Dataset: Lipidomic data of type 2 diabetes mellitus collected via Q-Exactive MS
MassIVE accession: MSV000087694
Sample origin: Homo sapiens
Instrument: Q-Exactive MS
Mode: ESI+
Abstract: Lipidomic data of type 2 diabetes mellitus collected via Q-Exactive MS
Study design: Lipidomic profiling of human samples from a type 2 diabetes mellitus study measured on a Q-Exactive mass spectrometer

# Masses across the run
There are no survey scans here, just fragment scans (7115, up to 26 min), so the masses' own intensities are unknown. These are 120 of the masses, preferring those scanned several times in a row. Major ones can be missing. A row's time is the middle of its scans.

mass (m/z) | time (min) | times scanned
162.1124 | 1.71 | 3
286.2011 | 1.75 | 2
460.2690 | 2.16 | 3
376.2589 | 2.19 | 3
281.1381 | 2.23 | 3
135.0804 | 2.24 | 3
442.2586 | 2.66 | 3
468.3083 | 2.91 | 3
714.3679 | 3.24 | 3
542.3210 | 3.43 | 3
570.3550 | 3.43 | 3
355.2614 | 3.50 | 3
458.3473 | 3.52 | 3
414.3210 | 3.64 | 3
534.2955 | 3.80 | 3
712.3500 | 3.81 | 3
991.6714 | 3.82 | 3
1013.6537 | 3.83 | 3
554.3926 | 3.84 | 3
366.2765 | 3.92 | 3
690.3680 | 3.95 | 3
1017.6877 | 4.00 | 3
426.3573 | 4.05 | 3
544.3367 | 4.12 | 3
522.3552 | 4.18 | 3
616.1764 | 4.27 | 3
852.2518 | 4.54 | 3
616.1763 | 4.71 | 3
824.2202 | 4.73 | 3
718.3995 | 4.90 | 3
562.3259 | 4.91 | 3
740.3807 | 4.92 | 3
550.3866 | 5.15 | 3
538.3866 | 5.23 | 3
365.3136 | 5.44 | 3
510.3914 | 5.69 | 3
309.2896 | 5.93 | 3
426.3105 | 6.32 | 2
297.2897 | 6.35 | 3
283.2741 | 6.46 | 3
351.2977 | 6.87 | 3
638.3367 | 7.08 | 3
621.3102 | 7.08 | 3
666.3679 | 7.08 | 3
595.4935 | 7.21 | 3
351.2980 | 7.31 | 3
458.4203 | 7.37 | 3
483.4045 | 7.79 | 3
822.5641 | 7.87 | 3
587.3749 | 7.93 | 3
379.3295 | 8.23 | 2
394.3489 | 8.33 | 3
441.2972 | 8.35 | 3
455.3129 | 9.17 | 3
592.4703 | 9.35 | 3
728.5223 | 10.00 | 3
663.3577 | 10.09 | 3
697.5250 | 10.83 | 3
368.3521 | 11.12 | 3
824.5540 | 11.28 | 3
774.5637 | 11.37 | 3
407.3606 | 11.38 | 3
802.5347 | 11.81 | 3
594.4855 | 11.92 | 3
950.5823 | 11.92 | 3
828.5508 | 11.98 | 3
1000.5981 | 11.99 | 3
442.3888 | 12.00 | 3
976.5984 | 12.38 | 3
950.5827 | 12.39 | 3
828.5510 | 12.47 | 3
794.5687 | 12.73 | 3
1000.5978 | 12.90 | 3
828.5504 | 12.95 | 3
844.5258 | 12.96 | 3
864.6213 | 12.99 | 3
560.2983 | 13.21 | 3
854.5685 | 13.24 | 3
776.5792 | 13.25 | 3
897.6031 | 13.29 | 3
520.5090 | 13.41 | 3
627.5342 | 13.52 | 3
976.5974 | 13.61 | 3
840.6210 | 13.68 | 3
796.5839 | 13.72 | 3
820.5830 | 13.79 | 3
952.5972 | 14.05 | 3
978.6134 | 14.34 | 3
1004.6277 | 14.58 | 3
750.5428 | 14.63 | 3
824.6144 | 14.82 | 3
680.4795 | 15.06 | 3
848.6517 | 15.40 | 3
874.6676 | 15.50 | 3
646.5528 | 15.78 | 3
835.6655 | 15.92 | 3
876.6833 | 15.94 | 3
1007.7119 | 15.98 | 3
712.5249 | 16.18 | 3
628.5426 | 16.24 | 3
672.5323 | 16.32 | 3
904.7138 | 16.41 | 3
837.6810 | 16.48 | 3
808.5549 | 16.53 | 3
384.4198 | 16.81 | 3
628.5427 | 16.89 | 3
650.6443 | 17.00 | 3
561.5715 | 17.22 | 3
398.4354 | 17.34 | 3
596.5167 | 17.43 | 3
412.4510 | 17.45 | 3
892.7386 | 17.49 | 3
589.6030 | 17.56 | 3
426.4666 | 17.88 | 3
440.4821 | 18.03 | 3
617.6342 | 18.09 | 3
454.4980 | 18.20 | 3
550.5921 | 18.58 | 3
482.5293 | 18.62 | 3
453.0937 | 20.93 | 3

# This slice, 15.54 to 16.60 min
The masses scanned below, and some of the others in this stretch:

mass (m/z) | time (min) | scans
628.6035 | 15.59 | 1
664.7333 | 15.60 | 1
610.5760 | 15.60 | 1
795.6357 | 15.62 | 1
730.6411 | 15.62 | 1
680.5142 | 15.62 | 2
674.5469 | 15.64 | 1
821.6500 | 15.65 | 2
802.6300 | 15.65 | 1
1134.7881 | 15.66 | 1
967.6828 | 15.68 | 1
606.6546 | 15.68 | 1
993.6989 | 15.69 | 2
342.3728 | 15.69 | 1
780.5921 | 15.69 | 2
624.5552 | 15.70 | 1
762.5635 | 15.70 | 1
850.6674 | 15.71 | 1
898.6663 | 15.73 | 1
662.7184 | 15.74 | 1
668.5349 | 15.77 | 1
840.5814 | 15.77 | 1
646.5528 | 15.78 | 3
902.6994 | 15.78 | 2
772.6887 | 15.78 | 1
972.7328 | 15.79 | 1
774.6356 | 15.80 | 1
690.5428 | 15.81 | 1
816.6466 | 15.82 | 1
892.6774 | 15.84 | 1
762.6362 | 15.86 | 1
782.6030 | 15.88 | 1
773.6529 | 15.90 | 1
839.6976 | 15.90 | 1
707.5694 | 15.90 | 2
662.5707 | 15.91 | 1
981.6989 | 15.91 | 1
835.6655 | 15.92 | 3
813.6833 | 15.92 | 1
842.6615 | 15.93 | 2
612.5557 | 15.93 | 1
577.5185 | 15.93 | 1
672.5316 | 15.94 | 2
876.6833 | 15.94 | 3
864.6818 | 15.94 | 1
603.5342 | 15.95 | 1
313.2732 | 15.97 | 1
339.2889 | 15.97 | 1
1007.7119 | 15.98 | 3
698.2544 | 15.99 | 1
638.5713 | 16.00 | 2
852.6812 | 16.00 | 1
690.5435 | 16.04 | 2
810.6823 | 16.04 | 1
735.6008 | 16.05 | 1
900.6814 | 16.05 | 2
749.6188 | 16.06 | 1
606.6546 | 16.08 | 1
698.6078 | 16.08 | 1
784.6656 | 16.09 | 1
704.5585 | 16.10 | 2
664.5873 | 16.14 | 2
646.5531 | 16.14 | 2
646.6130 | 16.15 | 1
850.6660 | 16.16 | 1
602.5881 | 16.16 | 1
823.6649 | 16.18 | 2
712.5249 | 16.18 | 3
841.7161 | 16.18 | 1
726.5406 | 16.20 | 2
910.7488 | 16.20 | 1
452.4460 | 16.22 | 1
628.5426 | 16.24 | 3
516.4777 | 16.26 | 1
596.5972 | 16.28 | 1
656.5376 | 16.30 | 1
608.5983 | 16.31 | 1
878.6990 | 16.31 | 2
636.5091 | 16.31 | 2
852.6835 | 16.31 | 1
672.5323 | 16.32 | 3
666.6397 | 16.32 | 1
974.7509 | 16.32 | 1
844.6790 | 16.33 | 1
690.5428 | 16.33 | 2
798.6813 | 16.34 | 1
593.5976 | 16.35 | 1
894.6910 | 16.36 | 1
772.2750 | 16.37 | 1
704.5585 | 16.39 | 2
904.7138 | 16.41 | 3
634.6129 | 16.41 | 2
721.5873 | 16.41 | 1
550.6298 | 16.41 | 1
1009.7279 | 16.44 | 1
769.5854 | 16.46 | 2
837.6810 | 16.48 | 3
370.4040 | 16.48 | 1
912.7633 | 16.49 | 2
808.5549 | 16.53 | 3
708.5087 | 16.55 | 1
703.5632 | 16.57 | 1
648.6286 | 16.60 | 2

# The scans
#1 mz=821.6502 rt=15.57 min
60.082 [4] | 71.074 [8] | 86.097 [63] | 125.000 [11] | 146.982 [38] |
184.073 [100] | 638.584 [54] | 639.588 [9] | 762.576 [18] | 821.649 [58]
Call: The ion is C46H91N2NaO6P+.
Peaks:
  m/z 821.649 C46H91N2NaO6P+ (precursor)
  m/z 638.584 C41H77NNaO2+
  m/z 146.982 C2H5NaO4P+
  m/z 86.097 C5H12N+

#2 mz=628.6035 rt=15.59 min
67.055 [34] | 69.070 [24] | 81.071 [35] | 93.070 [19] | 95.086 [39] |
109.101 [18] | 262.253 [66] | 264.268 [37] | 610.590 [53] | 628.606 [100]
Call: Fragments are those of a ceramide. Mass fits Cer 42:3;O2, C42H79NO3, as [M+H-H2O]+.
Peaks:
  m/z 628.606 C42H78NO2+ (precursor)
  m/z 262.253 C18H32N+
  m/z 109.101 C8H13+
  m/z 95.086 C7H11+
  m/z 93.070 C7H9+
  m/z 81.071 C6H9+
  m/z 69.070 C5H9+
  m/z 67.055 C5H7+

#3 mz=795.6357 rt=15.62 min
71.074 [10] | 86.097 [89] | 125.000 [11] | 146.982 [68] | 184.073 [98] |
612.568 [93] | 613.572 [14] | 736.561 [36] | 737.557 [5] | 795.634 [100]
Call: The ion is C44H89N2NaO6P+.
Peaks:
  m/z 795.634 C44H89N2NaO6P+ (precursor)
  m/z 737.557 C40H79N2NaO6P+
  m/z 736.561 C41H80NNaO6P+
  m/z 146.982 C2H5NaO4P+
  m/z 86.097 C5H12N+

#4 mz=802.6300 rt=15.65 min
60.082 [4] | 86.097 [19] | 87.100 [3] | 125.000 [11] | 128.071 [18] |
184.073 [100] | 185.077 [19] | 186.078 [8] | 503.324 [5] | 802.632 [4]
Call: phosphatidylcholine; PC 37:1; C45H88NO8P; [M+H]+.
Peaks:
  m/z 802.632 C45H89NO8P+ (precursor)
  m/z 184.073 C5H15NO4P+
  m/z 128.071 C6H10NO2+
  m/z 125.000 C2H6O4P+
  m/z 86.097 C5H12N+
  m/z 60.082 C3H10N+

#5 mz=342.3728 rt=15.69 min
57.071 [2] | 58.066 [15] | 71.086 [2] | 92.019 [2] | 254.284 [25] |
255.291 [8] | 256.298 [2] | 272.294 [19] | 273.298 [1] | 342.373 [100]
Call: The ion is C22H48NO+. Likely class: Organonitrogen compounds.
Peaks:
  m/z 342.373 C22H48NO+ (precursor)
  m/z 254.284 C17H36N+
  m/z 71.086 C5H11+
  m/z 58.066 C3H8N+
  m/z 57.071 C4H9+

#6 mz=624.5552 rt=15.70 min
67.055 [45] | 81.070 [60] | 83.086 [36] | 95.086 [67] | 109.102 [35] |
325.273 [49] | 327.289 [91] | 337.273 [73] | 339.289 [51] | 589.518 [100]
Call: [M+NH4]+ of DG 35:2, C38H70O5 (rule-based lipid annotation).
Peaks:
  m/z 339.289 C21H39O3+
  m/z 337.273 C21H37O3+
  m/z 109.102 C8H13+
  m/z 95.086 C7H11+
  m/z 83.086 C6H11+
  m/z 81.070 C6H9+
  m/z 67.055 C5H7+

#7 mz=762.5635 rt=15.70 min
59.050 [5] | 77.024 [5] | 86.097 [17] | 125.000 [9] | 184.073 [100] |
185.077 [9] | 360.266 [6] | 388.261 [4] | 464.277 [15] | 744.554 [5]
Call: The ion is C41H81NO9P+.
Peaks:
  m/z 744.554 C41H79NO8P+
  m/z 464.277 C22H43NO7P+
  m/z 360.266 C19H39NO3P+
  m/z 184.073 C5H15NO4P+
  m/z 125.000 C2H6O4P+
  m/z 86.097 C5H12N+
  m/z 77.024 C2H5O3+
  m/z 59.050 C3H7O+

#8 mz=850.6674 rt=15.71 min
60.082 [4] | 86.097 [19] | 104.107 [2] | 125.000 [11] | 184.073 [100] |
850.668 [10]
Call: Level 3: PC O-42:5 | C50H92NO7P | [M+H]+.
Peaks:
  m/z 850.668 C50H93NO7P+ (precursor)
  m/z 184.073 C5H15NO4P+
  m/z 125.000 C2H6O4P+
  m/z 86.097 C5H12N+

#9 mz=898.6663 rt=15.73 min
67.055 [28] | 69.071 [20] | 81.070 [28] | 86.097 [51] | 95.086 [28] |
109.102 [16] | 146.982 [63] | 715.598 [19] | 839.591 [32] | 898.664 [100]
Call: [M+Na]+ of PC O-44:6, C52H94NO7P. This ion alone may not settle the call.
Peaks:
  m/z 898.664 C52H94NNaO7P+ (precursor)
  m/z 146.982 C2H5NaO4P+
  m/z 109.102 C8H13+
  m/z 95.086 C7H11+
  m/z 86.097 C5H12N+
  m/z 81.070 C6H9+
  m/z 69.071 C5H9+
  m/z 67.055 C5H7+

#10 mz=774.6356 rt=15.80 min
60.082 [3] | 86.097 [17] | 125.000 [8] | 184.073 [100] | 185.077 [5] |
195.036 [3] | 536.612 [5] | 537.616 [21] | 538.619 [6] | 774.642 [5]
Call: ether phosphatidylcholine; PC O-36:1; C44H88NO7P; [M+H]+.
Peaks:
  m/z 774.642 C44H89NO7P+ (precursor)
  m/z 184.073 C5H15NO4P+
  m/z 125.000 C2H6O4P+
  m/z 86.097 C5H12N+

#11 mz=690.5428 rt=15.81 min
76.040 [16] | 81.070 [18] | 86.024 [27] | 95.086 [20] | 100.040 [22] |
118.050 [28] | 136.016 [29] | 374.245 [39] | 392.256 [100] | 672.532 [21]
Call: Formula only (level 4): C38H76NO7P, [M+H]+.
Peaks:
  m/z 672.532 C38H75NO6P+
  m/z 392.256 C19H39NO5P+
  m/z 374.245 C19H37NO4P+
  m/z 136.016 C3H7NO3P+
  m/z 118.050 C4H8NO3+
  m/z 100.040 C4H6NO2+
  m/z 95.086 C7H11+
  m/z 86.024 C3H4NO2+
  m/z 81.070 C6H9+
  m/z 76.040 C2H6NO2+

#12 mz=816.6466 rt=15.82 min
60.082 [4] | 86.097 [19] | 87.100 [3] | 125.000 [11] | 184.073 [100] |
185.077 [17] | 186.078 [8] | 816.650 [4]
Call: Level 3: PC 38:1 | C46H90NO8P | [M+H]+.
Peaks:
  m/z 816.650 C46H91NO8P+ (precursor)
  m/z 184.073 C5H15NO4P+
  m/z 125.000 C2H6O4P+
  m/z 86.097 C5H12N+
  m/z 60.082 C3H10N+

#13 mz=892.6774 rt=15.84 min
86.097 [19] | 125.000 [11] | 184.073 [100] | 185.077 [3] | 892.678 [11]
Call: PC 44:5, C52H94NO8P, [M+H]+; phosphatidylcholine by its class-specific fragments.
Peaks:
  m/z 892.678 C52H95NO8P+ (precursor)
  m/z 184.073 C5H15NO4P+
  m/z 125.000 C2H6O4P+
  m/z 86.097 C5H12N+

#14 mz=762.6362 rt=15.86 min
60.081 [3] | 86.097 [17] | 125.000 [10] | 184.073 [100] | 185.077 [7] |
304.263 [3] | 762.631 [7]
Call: ether phosphatidylcholine; PC O-35:0; C43H88NO7P; [M+H]+.
Peaks:
  m/z 762.631 C43H89NO7P+ (precursor)
  m/z 184.073 C5H15NO4P+
  m/z 125.000 C2H6O4P+
  m/z 86.097 C5H12N+

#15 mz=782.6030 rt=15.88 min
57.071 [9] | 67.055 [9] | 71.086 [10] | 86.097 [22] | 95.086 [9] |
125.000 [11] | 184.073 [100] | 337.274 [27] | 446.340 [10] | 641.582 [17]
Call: The ion is best explained as C45H85NO7P+.
Peaks:
  m/z 446.340 C24H49NO4P+
  m/z 337.274 C21H37O3+
  m/z 184.073 C5H15NO4P+
  m/z 125.000 C2H6O4P+
  m/z 95.086 C7H11+
  m/z 86.097 C5H12N+
  m/z 71.086 C5H11+
  m/z 67.055 C5H7+
  m/z 57.071 C4H9+

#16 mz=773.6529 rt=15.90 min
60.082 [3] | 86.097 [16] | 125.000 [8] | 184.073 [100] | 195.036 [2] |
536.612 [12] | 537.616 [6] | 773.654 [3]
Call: [M+H]+ of SM 39:1;O2, C44H89N2O6P (rule-based lipid annotation). Only the total of carbons and double bonds is known.
Peaks:
  m/z 773.654 C44H90N2O6P+ (precursor)
  m/z 536.612 C37H78N+
  m/z 184.073 C5H15NO4P+
  m/z 125.000 C2H6O4P+
  m/z 86.097 C5H12N+

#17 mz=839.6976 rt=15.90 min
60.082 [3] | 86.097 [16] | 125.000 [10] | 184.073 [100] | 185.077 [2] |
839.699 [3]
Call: Fragments are those of a sphingomyelin. Mass fits SM 44:3;O2, C49H95N2O6P, as [M+H]+.
Peaks:
  m/z 839.699 C49H96N2O6P+ (precursor)
  m/z 184.073 C5H15NO4P+
  m/z 125.000 C2H6O4P+
  m/z 86.097 C5H12N+

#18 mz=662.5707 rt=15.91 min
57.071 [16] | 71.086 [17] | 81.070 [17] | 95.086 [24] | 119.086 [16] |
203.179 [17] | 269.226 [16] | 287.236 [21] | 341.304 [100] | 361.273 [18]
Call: [M+NH4]+ of DG 18:0_20:4, C41H72O5 (rule-based lipid annotation).
Peaks:
  m/z 203.179 C15H23+
  m/z 119.086 C9H11+
  m/z 95.086 C7H11+
  m/z 81.070 C6H9+
  m/z 71.086 C5H11+
  m/z 57.071 C4H9+

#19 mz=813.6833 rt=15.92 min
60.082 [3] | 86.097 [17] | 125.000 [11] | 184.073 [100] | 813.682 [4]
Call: Level 3: SM 42:2;O2 | C47H93N2O6P | [M+H]+.
Peaks:
  m/z 813.682 C47H94N2O6P+ (precursor)
  m/z 184.073 C5H15NO4P+
  m/z 125.000 C2H6O4P+
  m/z 86.097 C5H12N+

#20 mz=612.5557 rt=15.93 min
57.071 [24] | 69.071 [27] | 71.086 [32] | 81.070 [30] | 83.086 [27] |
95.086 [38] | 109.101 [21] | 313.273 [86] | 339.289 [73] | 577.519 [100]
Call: [M+NH4]+ of DG 16:0_18:1, C37H70O5 (rule-based lipid annotation).
Peaks:
  m/z 577.519 C37H69O4+
  m/z 339.289 C21H39O3+
  m/z 313.273 C19H37O3+
  m/z 109.101 C8H13+
  m/z 95.086 C7H11+
  m/z 83.086 C6H11+
  m/z 81.070 C6H9+
  m/z 71.086 C5H11+
  m/z 69.071 C5H9+
  m/z 57.071 C4H9+

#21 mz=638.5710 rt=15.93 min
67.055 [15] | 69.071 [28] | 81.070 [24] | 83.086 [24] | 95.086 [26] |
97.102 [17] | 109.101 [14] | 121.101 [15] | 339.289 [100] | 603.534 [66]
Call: The fragments point to diacylglycerol: DG 18:1_18:1, C39H72O5, [M+NH4]+.
Peaks:
  m/z 603.534 C39H71O4+
  m/z 121.101 C9H13+
  m/z 109.101 C8H13+
  m/z 97.102 C7H13+
  m/z 95.086 C7H11+
  m/z 83.086 C6H11+
  m/z 81.070 C6H9+
  m/z 69.071 C5H9+
  m/z 67.055 C5H7+

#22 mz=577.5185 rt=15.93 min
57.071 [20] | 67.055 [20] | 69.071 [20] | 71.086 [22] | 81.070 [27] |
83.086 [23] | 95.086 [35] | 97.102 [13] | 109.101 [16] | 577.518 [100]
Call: Elutes with scan 20, and the two masses fit one molecule, C37H70O5, as [M+NH4]+ there and [M+H-H2O]+ here. The ion is then C37H69O4+.
Peaks:
  m/z 577.518 C37H69O4+ (precursor)
  m/z 109.101 C8H13+
  m/z 97.102 C7H13+
  m/z 95.086 C7H11+
  m/z 83.086 C6H11+
  m/z 81.070 C6H9+
  m/z 71.086 C5H11+
  m/z 69.071 C5H9+
  m/z 67.055 C5H7+
  m/z 57.071 C4H9+

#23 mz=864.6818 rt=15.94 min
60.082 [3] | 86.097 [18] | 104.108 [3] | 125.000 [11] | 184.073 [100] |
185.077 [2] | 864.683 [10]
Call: Level 4: C51H95NO7P+.
Peaks:
  m/z 864.683 C51H95NO7P+ (precursor)
  m/z 184.073 C5H15NO4P+
  m/z 125.000 C2H6O4P+
  m/z 86.097 C5H12N+

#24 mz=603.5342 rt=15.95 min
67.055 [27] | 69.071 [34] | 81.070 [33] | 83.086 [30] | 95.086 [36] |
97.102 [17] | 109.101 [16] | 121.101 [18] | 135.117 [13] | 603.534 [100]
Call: Appears at about the same time as scan 21, and the two masses fit one molecule, C39H72O5, as [M+NH4]+ there and [M+H-H2O]+ here. So this ion is probably C39H71O4+.
Peaks:
  m/z 603.534 C39H71O4+ (precursor)
  m/z 135.117 C10H15+
  m/z 121.101 C9H13+
  m/z 109.101 C8H13+
  m/z 97.102 C7H13+
  m/z 95.086 C7H11+
  m/z 83.086 C6H11+
  m/z 81.070 C6H9+
  m/z 69.071 C5H9+
  m/z 67.055 C5H7+

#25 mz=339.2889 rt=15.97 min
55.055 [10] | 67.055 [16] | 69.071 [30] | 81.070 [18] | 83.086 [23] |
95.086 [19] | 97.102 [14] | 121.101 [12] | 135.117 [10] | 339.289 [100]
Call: The ion is C21H39O3+. May be an in-source fragment.
Peaks:
  m/z 339.289 C21H39O3+ (precursor)
  m/z 135.117 C10H15+
  m/z 121.101 C9H13+
  m/z 97.102 C7H13+
  m/z 95.086 C7H11+
  m/z 83.086 C6H11+
  m/z 81.070 C6H9+
  m/z 69.071 C5H9+
  m/z 67.055 C5H7+
  m/z 55.055 C4H7+

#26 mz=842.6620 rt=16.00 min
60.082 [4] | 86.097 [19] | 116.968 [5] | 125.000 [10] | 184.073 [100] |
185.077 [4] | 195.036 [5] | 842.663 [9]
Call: Fragments are those of a phosphatidylcholine. Mass fits PC 40:2, C48H92NO8P, as [M+H]+.
Peaks:
  m/z 842.663 C48H93NO8P+ (precursor)
  m/z 184.073 C5H15NO4P+
  m/z 125.000 C2H6O4P+
  m/z 86.097 C5H12N+

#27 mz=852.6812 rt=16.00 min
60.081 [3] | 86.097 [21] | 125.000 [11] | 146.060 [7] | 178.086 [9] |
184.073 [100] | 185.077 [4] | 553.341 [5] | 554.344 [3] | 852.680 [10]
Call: [M+H]+ of PC O-42:4, C50H94NO7P (rule-based lipid annotation).
Peaks:
  m/z 852.680 C50H95NO7P+ (precursor)
  m/z 184.073 C5H15NO4P+
  m/z 178.086 C10H12NO2+
  m/z 146.060 C9H8NO+
  m/z 125.000 C2H6O4P+
  m/z 86.097 C5H12N+

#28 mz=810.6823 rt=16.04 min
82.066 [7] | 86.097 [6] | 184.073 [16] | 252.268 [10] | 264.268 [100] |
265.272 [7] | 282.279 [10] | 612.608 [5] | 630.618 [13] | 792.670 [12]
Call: HexCer 18:1;O2/24:1, C48H91NO8, [M+H]+; hexosylceramide by its class-specific fragments.
Peaks:
  m/z 612.608 C42H78NO+
  m/z 82.066 C5H8N+

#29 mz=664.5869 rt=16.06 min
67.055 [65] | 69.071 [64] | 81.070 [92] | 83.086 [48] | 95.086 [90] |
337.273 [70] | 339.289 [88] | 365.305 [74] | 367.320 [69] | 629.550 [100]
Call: The ion is C41H78NO5+.
Peaks:
  m/z 629.550 C41H73O4+
  m/z 365.305 C23H41O3+
  m/z 95.086 C7H11+
  m/z 83.086 C6H11+
  m/z 81.070 C6H9+
  m/z 69.071 C5H9+
  m/z 67.055 C5H7+

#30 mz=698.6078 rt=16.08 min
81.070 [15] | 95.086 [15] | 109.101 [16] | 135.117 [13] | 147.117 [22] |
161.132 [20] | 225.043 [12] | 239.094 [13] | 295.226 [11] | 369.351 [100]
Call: Likely formula C45H76O4 ([M+NH4]+, ion C45H80NO4+). Likely class: Steroids and steroid derivatives.
Peaks:
  m/z 369.351 C27H45+
  m/z 161.132 C12H17+
  m/z 147.117 C11H15+
  m/z 135.117 C10H15+
  m/z 109.101 C8H13+
  m/z 95.086 C7H11+
  m/z 81.070 C6H9+

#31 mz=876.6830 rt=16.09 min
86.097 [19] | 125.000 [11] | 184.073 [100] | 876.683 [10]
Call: Level 3: PC O-44:6 | C52H94NO7P | [M+H]+.
Peaks:
  m/z 876.683 C52H95NO7P+ (precursor)
  m/z 184.073 C5H15NO4P+
  m/z 125.000 C2H6O4P+
  m/z 86.097 C5H12N+

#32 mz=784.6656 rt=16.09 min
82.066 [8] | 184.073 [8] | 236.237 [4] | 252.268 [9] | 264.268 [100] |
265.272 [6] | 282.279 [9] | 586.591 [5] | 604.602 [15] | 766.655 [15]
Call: hexosylceramide; HexCer 18:1;O2/22:0; C46H89NO8; [M+H]+. Double-bond positions are not determined.
Peaks:
  m/z 766.655 C46H88NO7+
  m/z 604.602 C40H78NO2+
  m/z 282.279 C18H36NO+
  m/z 82.066 C5H8N+

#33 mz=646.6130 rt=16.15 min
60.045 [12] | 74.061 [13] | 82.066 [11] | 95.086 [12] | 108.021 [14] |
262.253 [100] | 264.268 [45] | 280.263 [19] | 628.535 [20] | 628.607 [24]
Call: Level 3: Cer 42:3;O2 | C42H79NO3 | [M+H]+.
Peaks:
  m/z 280.263 C18H34NO+
  m/z 264.268 C18H34N+
  m/z 108.021 C6H4O2+•
  m/z 95.086 C7H11+
  m/z 82.066 C5H8N+
  m/z 74.061 C3H8NO+
  m/z 60.045 C2H6NO+

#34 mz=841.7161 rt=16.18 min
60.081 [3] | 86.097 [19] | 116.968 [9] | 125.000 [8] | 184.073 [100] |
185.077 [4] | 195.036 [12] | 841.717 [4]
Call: Fragments are those of a sphingomyelin. Mass fits SM 44:2;O2, C49H97N2O6P, as [M+H]+.
Peaks:
  m/z 841.717 C49H98N2O6P+ (precursor)
  m/z 184.073 C5H15NO4P+
  m/z 125.000 C2H6O4P+
  m/z 86.097 C5H12N+

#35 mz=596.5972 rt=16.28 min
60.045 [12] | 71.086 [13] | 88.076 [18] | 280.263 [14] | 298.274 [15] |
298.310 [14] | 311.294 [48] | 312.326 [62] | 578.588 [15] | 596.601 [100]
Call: Likely formula C38H77NO3 ([M+H]+, ion C38H78NO3+).
Peaks:
  m/z 596.601 C38H78NO3+ (precursor)
  m/z 578.588 C38H76NO2+
  m/z 312.326 C20H42NO+
  m/z 298.274 C18H36NO2+
  m/z 88.076 C4H10NO+
  m/z 71.086 C5H11+
  m/z 60.045 C2H6NO+

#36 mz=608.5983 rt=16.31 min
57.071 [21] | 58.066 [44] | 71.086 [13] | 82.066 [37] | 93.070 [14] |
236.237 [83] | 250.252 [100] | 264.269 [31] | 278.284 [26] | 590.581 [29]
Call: ceramide; Cer 39:1;O2; C39H77NO3; [M+H]+.
Peaks:
  m/z 264.269 C18H34N+
  m/z 236.237 C16H30N+
  m/z 93.070 C7H9+
  m/z 82.066 C5H8N+
  m/z 71.086 C5H11+
  m/z 58.066 C3H8N+
  m/z 57.071 C4H9+

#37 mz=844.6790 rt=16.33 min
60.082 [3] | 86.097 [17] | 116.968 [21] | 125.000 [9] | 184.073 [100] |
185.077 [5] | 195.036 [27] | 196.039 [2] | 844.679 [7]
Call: Level 3: PC 40:1 | C48H94NO8P | [M+H]+.
Peaks:
  m/z 844.679 C48H95NO8P+ (precursor)
  m/z 184.073 C5H15NO4P+
  m/z 125.000 C2H6O4P+
  m/z 86.097 C5H12N+

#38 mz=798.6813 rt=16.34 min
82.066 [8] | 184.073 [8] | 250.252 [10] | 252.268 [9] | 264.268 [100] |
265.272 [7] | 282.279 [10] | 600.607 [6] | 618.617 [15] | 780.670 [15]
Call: Lipid: HexCer 18:1;O2/23:0 (C47H91NO8, [M+H]+).
Peaks:
  m/z 600.607 C41H78NO+
  m/z 82.066 C5H8N+

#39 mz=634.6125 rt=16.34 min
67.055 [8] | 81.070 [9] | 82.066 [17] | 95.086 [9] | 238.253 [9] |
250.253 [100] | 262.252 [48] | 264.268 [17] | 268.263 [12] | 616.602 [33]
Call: Likely formula C41H79NO3 ([M+H]+, ion C41H80NO3+).
Peaks:
  m/z 616.602 C41H78NO2+
  m/z 250.253 C17H32N+
  m/z 238.253 C16H32N+
  m/z 95.086 C7H11+
  m/z 82.066 C5H8N+
  m/z 81.070 C6H9+
  m/z 67.055 C5H7+

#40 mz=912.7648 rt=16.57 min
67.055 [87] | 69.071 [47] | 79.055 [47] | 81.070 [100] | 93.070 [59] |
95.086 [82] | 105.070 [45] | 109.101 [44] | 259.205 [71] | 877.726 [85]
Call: The ion is C57H102NO7+.
Peaks:
  m/z 109.101 C8H13+
  m/z 105.070 C8H9+
  m/z 95.086 C7H11+
  m/z 93.070 C7H9+
  m/z 81.070 C6H9+
  m/z 79.055 C6H7+
  m/z 69.071 C5H9+
  m/z 67.055 C5H7+

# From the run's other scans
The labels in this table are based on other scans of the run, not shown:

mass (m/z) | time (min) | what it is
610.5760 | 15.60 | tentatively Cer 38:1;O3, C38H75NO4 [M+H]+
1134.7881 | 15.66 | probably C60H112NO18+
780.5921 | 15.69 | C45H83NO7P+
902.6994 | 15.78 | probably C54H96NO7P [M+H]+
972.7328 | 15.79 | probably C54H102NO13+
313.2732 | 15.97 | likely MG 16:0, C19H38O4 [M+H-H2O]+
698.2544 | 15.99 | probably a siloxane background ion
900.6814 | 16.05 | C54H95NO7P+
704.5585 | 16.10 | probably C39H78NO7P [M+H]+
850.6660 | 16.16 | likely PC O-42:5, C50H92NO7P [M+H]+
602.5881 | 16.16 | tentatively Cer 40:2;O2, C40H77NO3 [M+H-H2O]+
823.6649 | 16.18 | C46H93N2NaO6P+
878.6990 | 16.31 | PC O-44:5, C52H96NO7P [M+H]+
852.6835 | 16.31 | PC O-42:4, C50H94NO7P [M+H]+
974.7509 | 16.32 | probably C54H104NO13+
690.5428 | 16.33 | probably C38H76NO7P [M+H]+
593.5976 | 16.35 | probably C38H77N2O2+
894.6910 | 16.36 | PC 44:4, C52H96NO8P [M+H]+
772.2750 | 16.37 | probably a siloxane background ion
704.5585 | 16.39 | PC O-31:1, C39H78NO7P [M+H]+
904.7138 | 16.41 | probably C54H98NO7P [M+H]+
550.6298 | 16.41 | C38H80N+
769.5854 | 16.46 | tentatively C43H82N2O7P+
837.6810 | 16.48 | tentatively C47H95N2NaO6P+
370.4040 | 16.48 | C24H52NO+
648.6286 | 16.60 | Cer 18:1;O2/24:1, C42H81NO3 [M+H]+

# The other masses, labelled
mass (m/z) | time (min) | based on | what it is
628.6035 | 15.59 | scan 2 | Cer 42:3;O2, C42H79NO3 [M+H-H2O]+
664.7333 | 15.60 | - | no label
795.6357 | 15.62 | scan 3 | C44H89N2NaO6P+
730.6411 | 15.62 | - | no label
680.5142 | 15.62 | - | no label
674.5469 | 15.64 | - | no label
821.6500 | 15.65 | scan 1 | C46H91N2NaO6P+
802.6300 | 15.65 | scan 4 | PC 37:1, C45H88NO8P [M+H]+
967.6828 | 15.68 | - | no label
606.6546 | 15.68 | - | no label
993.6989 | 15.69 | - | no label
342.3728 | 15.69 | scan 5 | C22H48NO+
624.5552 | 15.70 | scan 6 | DG 35:2, C38H70O5 [M+NH4]+
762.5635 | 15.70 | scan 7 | C41H81NO9P+
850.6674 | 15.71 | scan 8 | PC O-42:5, C50H92NO7P [M+H]+
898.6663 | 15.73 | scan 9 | likely PC O-44:6, C52H94NO7P [M+Na]+
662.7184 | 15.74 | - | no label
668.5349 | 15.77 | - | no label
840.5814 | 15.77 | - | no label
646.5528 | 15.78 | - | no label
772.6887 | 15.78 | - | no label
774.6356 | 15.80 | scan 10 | PC O-36:1, C44H88NO7P [M+H]+
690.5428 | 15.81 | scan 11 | probably C38H76NO7P [M+H]+
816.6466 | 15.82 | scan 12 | PC 38:1, C46H90NO8P [M+H]+
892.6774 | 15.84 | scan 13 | PC 44:5, C52H94NO8P [M+H]+
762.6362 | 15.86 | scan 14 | PC O-35:0, C43H88NO7P [M+H]+
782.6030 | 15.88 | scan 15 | C45H85NO7P+
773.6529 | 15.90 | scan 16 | SM 39:1;O2, C44H89N2O6P [M+H]+
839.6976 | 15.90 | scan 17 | SM 44:3;O2, C49H95N2O6P [M+H]+
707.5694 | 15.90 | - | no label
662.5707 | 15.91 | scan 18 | DG 18:0_20:4, C41H72O5 [M+NH4]+
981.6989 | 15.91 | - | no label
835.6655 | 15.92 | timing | probably [M+Na]+ of the molecule that gives 813.6833 (SM 42:2;O2)
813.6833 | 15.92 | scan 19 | SM 42:2;O2, C47H93N2O6P [M+H]+
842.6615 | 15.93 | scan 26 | PC 40:2, C48H92NO8P [M+H]+
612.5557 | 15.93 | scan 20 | DG 16:0_18:1, C37H70O5 [M+NH4]+
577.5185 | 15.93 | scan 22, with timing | probably [M+H-H2O]+ of the molecule that gives 612.5557 (DG 16:0_18:1)
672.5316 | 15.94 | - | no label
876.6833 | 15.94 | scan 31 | PC O-44:6, C52H94NO7P [M+H]+
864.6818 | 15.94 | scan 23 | C51H95NO7P+
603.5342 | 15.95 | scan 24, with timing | probably [M+H-H2O]+ of the molecule that gives 638.5713 (DG 18:1_18:1)
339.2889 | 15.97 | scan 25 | C21H39O3+
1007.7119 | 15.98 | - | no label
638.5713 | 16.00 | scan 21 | DG 18:1_18:1, C39H72O5 [M+NH4]+
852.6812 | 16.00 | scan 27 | PC O-42:4, C50H94NO7P [M+H]+
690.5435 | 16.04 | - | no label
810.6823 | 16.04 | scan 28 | HexCer 18:1;O2/24:1, C48H91NO8 [M+H]+
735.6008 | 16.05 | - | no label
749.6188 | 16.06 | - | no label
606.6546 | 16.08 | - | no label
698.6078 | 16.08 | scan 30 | probably C45H76O4 [M+NH4]+
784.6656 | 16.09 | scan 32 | HexCer 18:1;O2/22:0, C46H89NO8 [M+H]+
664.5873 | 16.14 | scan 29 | C41H78NO5+
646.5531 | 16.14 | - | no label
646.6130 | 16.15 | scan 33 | Cer 42:3;O2, C42H79NO3 [M+H]+
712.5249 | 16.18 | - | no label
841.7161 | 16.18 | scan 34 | SM 44:2;O2, C49H97N2O6P [M+H]+
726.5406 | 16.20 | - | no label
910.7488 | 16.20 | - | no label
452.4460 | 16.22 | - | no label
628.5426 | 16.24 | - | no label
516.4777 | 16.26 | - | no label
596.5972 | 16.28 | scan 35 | probably C38H77NO3 [M+H]+
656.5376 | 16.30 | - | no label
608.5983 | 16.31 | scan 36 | Cer 39:1;O2, C39H77NO3 [M+H]+
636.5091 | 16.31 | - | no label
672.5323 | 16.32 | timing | probably [M+H-H2O]+ of the molecule that gives 690.5428 (C38H76NO7P)
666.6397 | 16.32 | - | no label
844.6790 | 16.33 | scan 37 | PC 40:1, C48H94NO8P [M+H]+
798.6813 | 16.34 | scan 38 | HexCer 18:1;O2/23:0, C47H91NO8 [M+H]+
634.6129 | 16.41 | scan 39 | probably C41H79NO3 [M+H]+
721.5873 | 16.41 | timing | probably [M+NH4]+ of the molecule that gives 704.5585 (PC O-31:1)
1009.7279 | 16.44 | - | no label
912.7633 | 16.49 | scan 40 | C57H102NO7+
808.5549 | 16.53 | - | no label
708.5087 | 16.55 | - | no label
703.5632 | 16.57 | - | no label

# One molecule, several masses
- At 15.92 min, 2 masses probably come from one molecule, SM 42:2;O2 (C47H93N2O6P): 813.6833 [M+H]+ and 835.6655 [M+Na]+.
- At 15.93 min, 2 masses probably come from one molecule, DG 16:0_18:1 (C37H70O5): 612.5557 [M+NH4]+ and 577.5185 [M+H-H2O]+.
- At 16.00 min, 2 masses probably come from one molecule, DG 18:1_18:1 (C39H72O5): 638.5713 [M+NH4]+ and 603.5342 [M+H-H2O]+.
- At 16.33 min, 2 masses probably come from one molecule, C38H76NO7P: 690.5428 [M+H]+ and 672.5323 [M+H-H2O]+.
- At 16.39 min, 2 masses probably come from one molecule, PC O-31:1 (C39H78NO7P): 704.5585 [M+H]+ and 721.5873 [M+NH4]+.